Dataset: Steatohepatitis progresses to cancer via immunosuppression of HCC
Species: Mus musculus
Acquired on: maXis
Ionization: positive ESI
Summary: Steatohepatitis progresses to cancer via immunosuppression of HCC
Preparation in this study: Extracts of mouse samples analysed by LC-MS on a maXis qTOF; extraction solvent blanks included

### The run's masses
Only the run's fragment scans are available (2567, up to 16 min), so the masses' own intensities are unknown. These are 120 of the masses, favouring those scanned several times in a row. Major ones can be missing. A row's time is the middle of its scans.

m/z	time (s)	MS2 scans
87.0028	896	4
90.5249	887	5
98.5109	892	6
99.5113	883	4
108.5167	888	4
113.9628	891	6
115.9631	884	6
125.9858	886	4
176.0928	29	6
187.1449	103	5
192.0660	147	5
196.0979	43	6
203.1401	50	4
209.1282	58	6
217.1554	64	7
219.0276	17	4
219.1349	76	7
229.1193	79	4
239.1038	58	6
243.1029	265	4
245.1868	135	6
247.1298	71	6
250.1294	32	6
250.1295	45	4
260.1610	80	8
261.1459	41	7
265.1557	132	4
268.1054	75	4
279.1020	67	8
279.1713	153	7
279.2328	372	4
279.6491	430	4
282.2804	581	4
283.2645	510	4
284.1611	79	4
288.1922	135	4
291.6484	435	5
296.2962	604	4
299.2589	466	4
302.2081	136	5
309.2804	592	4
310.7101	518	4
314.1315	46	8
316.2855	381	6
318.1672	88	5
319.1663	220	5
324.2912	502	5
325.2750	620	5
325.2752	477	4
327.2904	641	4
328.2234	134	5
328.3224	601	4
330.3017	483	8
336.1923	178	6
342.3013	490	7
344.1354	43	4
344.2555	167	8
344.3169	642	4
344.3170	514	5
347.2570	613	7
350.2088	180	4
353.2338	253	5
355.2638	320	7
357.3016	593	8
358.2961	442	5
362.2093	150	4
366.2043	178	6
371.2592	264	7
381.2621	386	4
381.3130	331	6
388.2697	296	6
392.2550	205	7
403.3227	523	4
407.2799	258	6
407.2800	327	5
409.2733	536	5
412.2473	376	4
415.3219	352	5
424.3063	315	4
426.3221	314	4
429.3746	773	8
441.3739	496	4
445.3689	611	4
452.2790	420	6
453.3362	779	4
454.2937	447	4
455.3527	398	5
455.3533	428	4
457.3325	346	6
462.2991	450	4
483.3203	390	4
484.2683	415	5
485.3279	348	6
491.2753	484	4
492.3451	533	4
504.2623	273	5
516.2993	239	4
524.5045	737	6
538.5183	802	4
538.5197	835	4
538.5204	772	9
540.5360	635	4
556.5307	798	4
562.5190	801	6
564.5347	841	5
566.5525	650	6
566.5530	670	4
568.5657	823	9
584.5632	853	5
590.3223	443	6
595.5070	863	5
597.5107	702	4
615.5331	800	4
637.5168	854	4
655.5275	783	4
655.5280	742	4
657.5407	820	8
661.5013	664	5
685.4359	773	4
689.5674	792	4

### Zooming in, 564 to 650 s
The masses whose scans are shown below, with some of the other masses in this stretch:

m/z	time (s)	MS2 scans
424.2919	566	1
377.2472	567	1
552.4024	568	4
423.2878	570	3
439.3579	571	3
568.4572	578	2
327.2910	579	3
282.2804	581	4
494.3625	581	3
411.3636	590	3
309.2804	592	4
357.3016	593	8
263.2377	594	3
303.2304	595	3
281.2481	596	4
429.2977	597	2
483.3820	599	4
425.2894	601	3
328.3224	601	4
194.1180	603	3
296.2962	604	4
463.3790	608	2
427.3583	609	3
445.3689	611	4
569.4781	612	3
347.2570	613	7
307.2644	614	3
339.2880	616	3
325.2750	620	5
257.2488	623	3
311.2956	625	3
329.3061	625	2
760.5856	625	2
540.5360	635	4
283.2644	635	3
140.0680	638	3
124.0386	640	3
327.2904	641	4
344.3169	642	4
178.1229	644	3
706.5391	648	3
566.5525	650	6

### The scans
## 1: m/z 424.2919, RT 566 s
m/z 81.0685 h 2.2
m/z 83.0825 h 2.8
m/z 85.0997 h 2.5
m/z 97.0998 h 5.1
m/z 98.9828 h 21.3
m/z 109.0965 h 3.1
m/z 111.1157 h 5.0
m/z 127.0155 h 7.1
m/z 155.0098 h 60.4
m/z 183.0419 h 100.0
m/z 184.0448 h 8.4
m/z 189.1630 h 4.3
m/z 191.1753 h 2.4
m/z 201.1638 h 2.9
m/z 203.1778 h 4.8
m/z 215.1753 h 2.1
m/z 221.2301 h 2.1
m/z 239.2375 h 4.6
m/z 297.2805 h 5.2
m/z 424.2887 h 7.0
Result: Low-mass fragments fit 111.1157 C8H15+, 97.0998 C7H13+.

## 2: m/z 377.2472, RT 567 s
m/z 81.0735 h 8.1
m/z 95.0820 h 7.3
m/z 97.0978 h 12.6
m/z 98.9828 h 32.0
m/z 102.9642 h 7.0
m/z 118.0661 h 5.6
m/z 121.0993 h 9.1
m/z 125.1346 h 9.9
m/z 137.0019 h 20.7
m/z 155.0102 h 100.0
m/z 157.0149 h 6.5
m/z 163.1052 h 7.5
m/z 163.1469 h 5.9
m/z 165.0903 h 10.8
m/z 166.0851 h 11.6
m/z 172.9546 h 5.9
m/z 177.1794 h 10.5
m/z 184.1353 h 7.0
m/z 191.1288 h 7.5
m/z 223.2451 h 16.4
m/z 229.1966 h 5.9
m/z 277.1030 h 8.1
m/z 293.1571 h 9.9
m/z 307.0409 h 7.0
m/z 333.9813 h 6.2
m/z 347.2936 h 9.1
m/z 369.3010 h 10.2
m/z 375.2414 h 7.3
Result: C19H38O5P+; most likely C19H37O5P as [M+H]+. No structure assigned. (p = 0.70).
Structure candidates for C19H37O5P [M+H]+, most likely first:
  CCCCCCC=CCCCCCCCCOCC1COP(=O)(O)O1, p=38%
  not listed, p=62%
Assigned peaks:
  98.9828 H4O4P+
  155.0102 C3H8O5P+
  163.1469 C12H19+
  165.0903 C10H13O2+
  229.1966 C17H25+

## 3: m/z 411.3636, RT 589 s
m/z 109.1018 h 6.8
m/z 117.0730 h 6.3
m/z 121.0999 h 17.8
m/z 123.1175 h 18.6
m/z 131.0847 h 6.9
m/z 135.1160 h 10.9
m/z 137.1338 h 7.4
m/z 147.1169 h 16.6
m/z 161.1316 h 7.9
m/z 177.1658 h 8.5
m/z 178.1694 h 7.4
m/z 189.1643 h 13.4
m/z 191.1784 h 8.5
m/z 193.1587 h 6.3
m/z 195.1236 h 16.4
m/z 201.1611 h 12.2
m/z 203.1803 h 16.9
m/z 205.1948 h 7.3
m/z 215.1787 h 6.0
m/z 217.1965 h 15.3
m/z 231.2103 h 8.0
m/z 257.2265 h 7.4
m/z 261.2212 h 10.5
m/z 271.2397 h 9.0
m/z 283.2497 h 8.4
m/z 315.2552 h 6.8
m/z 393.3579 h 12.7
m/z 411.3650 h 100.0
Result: Composition C29H47O+; not identified further. (p = 0.92).
Assigned peaks:
  109.1018 C8H13+
  121.0999 C9H13+
  123.1175 C9H15+
  131.0847 C10H11+
  135.1160 C10H15+
  147.1169 C11H15+
  161.1316 C12H17+
  189.1643 C14H21+
  191.1784 C14H23+
  193.1587 C13H21O+
  203.1803 C15H23+
  205.1948 C15H25+
  215.1787 C16H23+
  217.1965 C16H25+
  231.2103 C17H27+
  257.2265 C19H29+
  261.2212 C18H29O+
  271.2397 C20H31+
  411.3650 C29H47O+ precursor

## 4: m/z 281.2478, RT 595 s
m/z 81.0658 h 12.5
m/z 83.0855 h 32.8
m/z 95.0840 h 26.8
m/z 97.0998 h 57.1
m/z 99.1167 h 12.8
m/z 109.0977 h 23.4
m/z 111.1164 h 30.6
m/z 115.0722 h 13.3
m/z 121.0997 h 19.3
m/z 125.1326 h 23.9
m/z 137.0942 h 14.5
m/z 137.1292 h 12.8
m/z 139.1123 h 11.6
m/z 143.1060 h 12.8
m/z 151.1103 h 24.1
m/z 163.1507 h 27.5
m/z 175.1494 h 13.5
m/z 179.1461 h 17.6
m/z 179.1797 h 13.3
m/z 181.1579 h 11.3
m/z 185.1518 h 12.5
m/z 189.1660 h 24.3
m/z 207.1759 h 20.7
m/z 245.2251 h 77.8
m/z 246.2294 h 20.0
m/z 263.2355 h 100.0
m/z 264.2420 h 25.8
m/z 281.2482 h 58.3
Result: Composition C18H33O2+; not identified further. (p = 0.99).
Assigned peaks:
  83.0855 C6H11+
  97.0998 C7H13+
  99.1167 C7H15+
  111.1164 C8H15+
  125.1326 C9H17+
  139.1123 C9H15O+
  143.1060 C8H15O2+
  151.1103 C10H15O+
  179.1797 C13H23+
  181.1579 C12H21O+
  207.1759 C14H23O+ loss of C4H10O
  245.2251 C18H29+ loss of 2 H2O
  263.2355 C18H31O+ loss of H2O
  281.2482 C18H33O2+ precursor

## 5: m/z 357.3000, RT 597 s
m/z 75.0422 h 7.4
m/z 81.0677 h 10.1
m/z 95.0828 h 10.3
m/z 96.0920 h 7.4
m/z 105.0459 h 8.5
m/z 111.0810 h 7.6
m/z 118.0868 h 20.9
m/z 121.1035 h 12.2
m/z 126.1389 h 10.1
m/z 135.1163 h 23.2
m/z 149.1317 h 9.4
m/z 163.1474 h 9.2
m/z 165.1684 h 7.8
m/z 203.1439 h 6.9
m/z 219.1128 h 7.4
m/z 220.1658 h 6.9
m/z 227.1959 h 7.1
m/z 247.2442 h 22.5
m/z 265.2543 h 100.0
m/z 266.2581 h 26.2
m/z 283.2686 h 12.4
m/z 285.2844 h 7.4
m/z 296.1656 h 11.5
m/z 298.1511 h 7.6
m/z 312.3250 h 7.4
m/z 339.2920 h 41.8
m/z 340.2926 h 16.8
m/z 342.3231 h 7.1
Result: Composition C21H41O4+; not identified further. (p = 1.00).
Assigned peaks:
  111.0810 C7H11O+
  135.1163 C10H15+
  149.1317 C11H17+
  163.1474 C12H19+
  265.2543 C18H33O+ loss of C3H8O3
  339.2920 C21H39O3+ loss of H2O

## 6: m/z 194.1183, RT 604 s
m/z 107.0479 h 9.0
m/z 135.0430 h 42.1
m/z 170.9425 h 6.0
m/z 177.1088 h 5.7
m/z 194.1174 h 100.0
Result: Composition C11H16NO2+; not identified further. (p = 0.98).
Assigned peaks:
  107.0479 C7H7O+ loss of C4H9NO
  135.0430 C8H7O2+ loss of C3H9N
  194.1174 C11H16NO2+ precursor

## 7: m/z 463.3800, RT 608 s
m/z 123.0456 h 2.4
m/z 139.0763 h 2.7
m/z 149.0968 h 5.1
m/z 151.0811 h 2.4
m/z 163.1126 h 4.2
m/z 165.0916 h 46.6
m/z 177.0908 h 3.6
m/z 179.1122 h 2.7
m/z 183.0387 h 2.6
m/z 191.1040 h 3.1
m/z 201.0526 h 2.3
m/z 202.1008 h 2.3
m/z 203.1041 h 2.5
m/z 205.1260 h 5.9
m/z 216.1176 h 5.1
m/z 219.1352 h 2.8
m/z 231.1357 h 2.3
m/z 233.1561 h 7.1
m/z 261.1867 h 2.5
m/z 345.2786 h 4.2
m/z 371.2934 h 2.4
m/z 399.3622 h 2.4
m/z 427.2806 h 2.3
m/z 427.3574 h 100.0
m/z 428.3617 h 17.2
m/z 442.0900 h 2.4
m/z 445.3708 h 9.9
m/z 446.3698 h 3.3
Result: Composition C29H51O4+; not identified further. (p = 1.00). Likely class: Prenol lipids.
Assigned peaks:
  149.0968 C10H13O+
  163.1126 C11H15O+
  165.0916 C10H13O2+
  345.2786 C23H37O2+
  427.3574 C29H47O2+ loss of 2 H2O
  445.3708 C29H49O3+ loss of H2O

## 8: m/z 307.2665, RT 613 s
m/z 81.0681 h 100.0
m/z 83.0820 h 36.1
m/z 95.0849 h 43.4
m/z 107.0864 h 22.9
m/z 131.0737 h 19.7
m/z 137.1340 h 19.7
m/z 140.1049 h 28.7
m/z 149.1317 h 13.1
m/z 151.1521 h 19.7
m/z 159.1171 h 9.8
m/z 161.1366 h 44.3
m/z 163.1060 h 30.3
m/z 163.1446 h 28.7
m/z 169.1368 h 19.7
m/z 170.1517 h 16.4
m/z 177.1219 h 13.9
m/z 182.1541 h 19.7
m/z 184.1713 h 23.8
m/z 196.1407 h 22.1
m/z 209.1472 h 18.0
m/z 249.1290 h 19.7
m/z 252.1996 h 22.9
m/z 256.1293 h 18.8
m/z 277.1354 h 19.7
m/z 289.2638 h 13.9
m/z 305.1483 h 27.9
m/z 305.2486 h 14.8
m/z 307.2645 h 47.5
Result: Composition C20H35O2+; not identified further. This scan alone may not settle the call. Some main peaks are unassigned, so the spectrum may be mixed.

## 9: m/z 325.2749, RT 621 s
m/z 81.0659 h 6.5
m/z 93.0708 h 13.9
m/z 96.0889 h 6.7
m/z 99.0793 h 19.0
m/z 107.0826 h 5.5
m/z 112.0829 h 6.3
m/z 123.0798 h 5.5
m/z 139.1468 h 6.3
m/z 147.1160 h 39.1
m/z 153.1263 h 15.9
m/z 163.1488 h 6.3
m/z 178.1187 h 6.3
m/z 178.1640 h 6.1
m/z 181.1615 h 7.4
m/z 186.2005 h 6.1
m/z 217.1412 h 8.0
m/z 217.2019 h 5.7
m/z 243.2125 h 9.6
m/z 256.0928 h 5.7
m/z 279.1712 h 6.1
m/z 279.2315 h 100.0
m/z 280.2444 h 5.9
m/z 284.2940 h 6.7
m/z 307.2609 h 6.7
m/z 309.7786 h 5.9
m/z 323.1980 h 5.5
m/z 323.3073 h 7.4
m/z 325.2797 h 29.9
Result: Composition C20H37O3+; not identified further. (p = 0.98).
Assigned peaks:
  93.0708 C7H9+
  99.0793 C6H11O+
  123.0798 C8H11O+
  139.1468 C10H19+
  147.1160 C11H15+
  153.1263 C10H17O+
  163.1488 C12H19+
  243.2125 C18H27+
  279.2315 C18H31O2+ loss of C2H6O
  307.2609 C20H35O2+ loss of H2O

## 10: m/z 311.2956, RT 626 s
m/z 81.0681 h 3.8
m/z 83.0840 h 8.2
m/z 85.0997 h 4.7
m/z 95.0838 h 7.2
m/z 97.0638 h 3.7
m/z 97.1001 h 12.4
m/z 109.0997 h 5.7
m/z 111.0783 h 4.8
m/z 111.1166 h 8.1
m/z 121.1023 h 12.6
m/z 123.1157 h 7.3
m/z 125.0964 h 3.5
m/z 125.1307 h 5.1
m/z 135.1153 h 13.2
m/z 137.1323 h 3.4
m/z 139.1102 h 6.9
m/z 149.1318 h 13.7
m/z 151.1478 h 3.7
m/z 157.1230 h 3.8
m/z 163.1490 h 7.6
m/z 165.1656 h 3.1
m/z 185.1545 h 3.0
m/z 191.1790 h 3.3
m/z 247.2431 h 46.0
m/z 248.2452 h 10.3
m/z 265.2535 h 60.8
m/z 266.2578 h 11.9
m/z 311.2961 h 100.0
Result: C20H39O2+; most likely C20H38O2 as [M+H]+. No structure assigned. (p = 0.98). Likely class: Fatty Acyls.
Assigned peaks:
  97.0638 C6H9O+
  97.1001 C7H13+
  111.1166 C8H15+
  121.1023 C9H13+
  123.1157 C9H15+
  125.0964 C8H13O+
  137.1323 C10H17+
  149.1318 C11H17+
  151.1478 C11H19+
  157.1230 C9H17O2+
  163.1490 C12H19+
  185.1545 C11H21O2+
  247.2431 C18H31+
  265.2535 C18H33O+ loss of C2H6O
  311.2961 C20H39O2+ precursor

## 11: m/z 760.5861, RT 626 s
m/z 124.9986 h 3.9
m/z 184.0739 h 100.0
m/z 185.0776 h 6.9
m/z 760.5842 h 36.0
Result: PC 34:1, C42H82NO8P, [M+H]+; phosphatidylcholine by its class-specific fragments.
Assigned peaks:
  184.0739 C5H15NO4P+
  760.5842 C42H83NO8P+ precursor

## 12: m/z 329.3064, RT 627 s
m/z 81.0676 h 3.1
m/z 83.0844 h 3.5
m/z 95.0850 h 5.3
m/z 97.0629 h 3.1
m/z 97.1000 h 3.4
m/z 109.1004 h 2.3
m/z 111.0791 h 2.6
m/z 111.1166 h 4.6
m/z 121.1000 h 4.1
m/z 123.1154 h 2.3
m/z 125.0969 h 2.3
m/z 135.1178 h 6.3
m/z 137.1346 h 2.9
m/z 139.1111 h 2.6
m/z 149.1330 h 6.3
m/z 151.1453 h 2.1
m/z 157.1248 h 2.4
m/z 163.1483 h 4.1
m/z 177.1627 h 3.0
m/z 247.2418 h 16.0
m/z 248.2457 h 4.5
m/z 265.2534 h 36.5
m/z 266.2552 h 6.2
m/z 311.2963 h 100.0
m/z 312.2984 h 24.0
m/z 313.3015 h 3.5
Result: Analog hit: Methyl 12-hydroxyoctadecanoate | CCCCCCC(O)CCCCCCCCCCC(=O)OC | [M+H]+ | delta +14.0157 | +CH2. That gives C20H40O3 ([M+H]+). Likely change: one more CH2 (methylated form or homolog). The scaffold is a hypothesis.
Assigned peaks:
  83.0844 C6H11+
  95.0850 C7H11+
  97.1000 C7H13+
  109.1004 C8H13+
  111.0791 C7H11O+
  111.1166 C8H15+
  121.1000 C9H13+
  123.1154 C9H15+
  125.0969 C8H13O+
  135.1178 C10H15+
  139.1111 C9H15O+
  149.1330 C11H17+
  163.1483 C12H19+
  177.1627 C13H21+
  247.2418 C18H31+
  265.2534 C18H33O+
  311.2963 C20H39O2+ loss of H2O

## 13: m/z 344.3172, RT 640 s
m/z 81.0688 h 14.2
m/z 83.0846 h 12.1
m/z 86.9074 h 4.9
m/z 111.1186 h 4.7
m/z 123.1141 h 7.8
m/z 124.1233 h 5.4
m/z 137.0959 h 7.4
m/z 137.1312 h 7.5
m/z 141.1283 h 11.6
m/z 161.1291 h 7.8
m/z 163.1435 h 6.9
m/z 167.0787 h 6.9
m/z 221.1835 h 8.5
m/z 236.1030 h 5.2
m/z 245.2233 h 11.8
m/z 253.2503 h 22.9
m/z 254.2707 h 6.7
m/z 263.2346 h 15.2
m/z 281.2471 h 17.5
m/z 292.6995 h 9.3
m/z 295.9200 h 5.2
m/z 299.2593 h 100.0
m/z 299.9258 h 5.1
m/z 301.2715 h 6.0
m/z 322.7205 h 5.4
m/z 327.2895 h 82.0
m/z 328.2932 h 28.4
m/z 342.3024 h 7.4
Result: C20H42NO3+; most likely C20H38O3 as [M+NH4]+. No structure assigned. (p = 0.93). Likely class: Fatty Acyls.
Structure candidates for C20H38O3 [M+NH4]+, most likely first:
  ethyl 10-oxooctadecanoate, CCCCCCCCC(=O)CCCCCCCCC(=O)OCC, p=15%
  not listed, p=85%
Assigned peaks:
  81.0688 C6H9+
  83.0846 C6H11+
  137.0959 C9H13O+
  137.1312 C10H17+
  141.1283 C9H17O+
  253.2503 C17H33O+ loss of C3H9NO2
  263.2346 C18H31O+
  281.2471 C18H33O2+
  299.2593 C18H35O3+ loss of C2H7N
  301.2715 C18H37O3+ loss of C2H5N
  327.2895 C20H39O3+ loss of NH3

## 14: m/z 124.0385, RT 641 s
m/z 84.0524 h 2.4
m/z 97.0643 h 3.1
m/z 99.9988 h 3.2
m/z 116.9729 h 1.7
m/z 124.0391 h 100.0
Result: Best ion formula, uncertain: C6H6NO2+. This scan alone may not settle the call.

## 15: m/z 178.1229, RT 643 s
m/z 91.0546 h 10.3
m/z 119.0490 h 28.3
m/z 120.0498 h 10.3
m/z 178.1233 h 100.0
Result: Composition C11H16NO+; not identified further. (p = 0.97).
Assigned peaks:
  91.0546 C7H7+ loss of C4H9NO
  119.0490 C8H7O+ loss of C3H9N
  178.1233 C11H16NO+ precursor

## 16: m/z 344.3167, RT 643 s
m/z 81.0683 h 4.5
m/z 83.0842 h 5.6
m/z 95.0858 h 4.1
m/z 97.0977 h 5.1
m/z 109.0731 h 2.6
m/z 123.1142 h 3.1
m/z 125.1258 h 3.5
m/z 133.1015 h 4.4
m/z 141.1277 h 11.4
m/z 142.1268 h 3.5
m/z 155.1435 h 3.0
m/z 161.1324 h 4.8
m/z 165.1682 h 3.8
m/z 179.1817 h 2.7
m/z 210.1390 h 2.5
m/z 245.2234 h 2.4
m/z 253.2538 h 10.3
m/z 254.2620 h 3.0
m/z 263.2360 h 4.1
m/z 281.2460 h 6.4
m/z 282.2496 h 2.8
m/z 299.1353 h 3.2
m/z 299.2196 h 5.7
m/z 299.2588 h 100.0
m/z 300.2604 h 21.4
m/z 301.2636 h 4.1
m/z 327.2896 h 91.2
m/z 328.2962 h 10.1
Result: Composition C20H42NO3+; not identified further. (p = 1.00). Likely class: Fatty Acyls.
Assigned peaks:
  83.0842 C6H11+
  95.0858 C7H11+
  133.1015 C10H13+
  141.1277 C9H17O+
  161.1324 C12H17+
  253.2538 C17H33O+ loss of C3H9NO2
  263.2360 C18H31O+
  281.2460 C18H33O2+
  299.2588 C18H35O3+ loss of C2H7N
  327.2896 C20H39O3+ loss of NH3

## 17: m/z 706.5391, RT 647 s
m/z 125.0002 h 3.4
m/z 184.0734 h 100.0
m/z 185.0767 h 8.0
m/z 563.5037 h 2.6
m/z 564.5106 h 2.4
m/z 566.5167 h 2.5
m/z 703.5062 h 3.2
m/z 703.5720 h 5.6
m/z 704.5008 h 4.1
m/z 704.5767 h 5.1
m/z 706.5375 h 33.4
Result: Lipid: PC 30:0 (C38H76NO8P, [M+H]+).
Assigned peaks:
  184.0734 C5H15NO4P+
  706.5375 C38H77NO8P+ precursor

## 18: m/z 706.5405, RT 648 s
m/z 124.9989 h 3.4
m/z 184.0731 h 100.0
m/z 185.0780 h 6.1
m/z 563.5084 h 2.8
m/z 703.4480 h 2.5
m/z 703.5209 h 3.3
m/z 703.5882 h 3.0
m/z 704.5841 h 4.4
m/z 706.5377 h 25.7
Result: phosphatidylcholine; PC 30:0; C38H76NO8P; [M+H]+.
Assigned peaks:
  184.0731 C5H15NO4P+
  706.5377 C38H77NO8P+ precursor

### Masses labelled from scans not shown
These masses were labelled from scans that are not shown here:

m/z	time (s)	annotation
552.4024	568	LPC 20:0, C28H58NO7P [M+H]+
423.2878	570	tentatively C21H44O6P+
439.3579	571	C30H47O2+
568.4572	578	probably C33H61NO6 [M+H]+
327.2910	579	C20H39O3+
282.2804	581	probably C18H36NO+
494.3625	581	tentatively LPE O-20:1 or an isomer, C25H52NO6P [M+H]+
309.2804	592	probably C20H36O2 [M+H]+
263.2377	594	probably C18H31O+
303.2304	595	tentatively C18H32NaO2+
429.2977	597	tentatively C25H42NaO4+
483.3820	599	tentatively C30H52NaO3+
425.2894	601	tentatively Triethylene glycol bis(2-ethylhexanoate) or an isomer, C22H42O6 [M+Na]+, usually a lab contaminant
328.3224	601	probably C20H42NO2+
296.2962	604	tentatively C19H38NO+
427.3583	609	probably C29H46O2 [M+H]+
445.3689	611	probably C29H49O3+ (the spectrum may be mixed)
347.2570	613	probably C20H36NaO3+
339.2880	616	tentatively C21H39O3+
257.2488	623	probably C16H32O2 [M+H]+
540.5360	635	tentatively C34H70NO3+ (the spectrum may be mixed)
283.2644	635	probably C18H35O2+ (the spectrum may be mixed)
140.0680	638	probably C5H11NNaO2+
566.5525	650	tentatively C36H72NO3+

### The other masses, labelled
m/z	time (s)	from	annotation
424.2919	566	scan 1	unlabelled
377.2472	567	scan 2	probably C19H37O5P [M+H]+
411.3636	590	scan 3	C29H47O+
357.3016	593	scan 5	C21H41O4+
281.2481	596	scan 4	C18H33O2+
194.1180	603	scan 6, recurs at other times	C11H16NO2+ (perhaps background, or a peak's tail)
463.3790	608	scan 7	C29H51O4+
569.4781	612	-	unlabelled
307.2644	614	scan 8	probably C20H35O2+ (the spectrum may be mixed)
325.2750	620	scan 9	C20H37O3+
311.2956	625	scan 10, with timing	probably [M+H-H2O]+ of the molecule that gives 329.3061 (C20H40O3)
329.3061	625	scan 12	probably C20H40O3 [M+H]+
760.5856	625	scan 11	PC 34:1, C42H82NO8P [M+H]+
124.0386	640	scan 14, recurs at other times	tentatively C6H6NO2+ (perhaps background, or a peak's tail)
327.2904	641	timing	probably [M+H]+ of the molecule that gives 344.3169 (C20H38O3)
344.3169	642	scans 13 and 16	probably C20H38O3 [M+NH4]+
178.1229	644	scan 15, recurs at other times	C11H16NO+ (perhaps background, or a peak's tail)
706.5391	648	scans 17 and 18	PC 30:0, C38H76NO8P [M+H]+

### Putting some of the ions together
- At 625 s, 2 masses probably come from one molecule, C20H40O3: 329.3061 [M+H]+ and 311.2956 [M+H-H2O]+.
- At 642 s, 2 masses probably come from one molecule, C20H38O3: 344.3169 [M+NH4]+ and 327.2904 [M+H]+.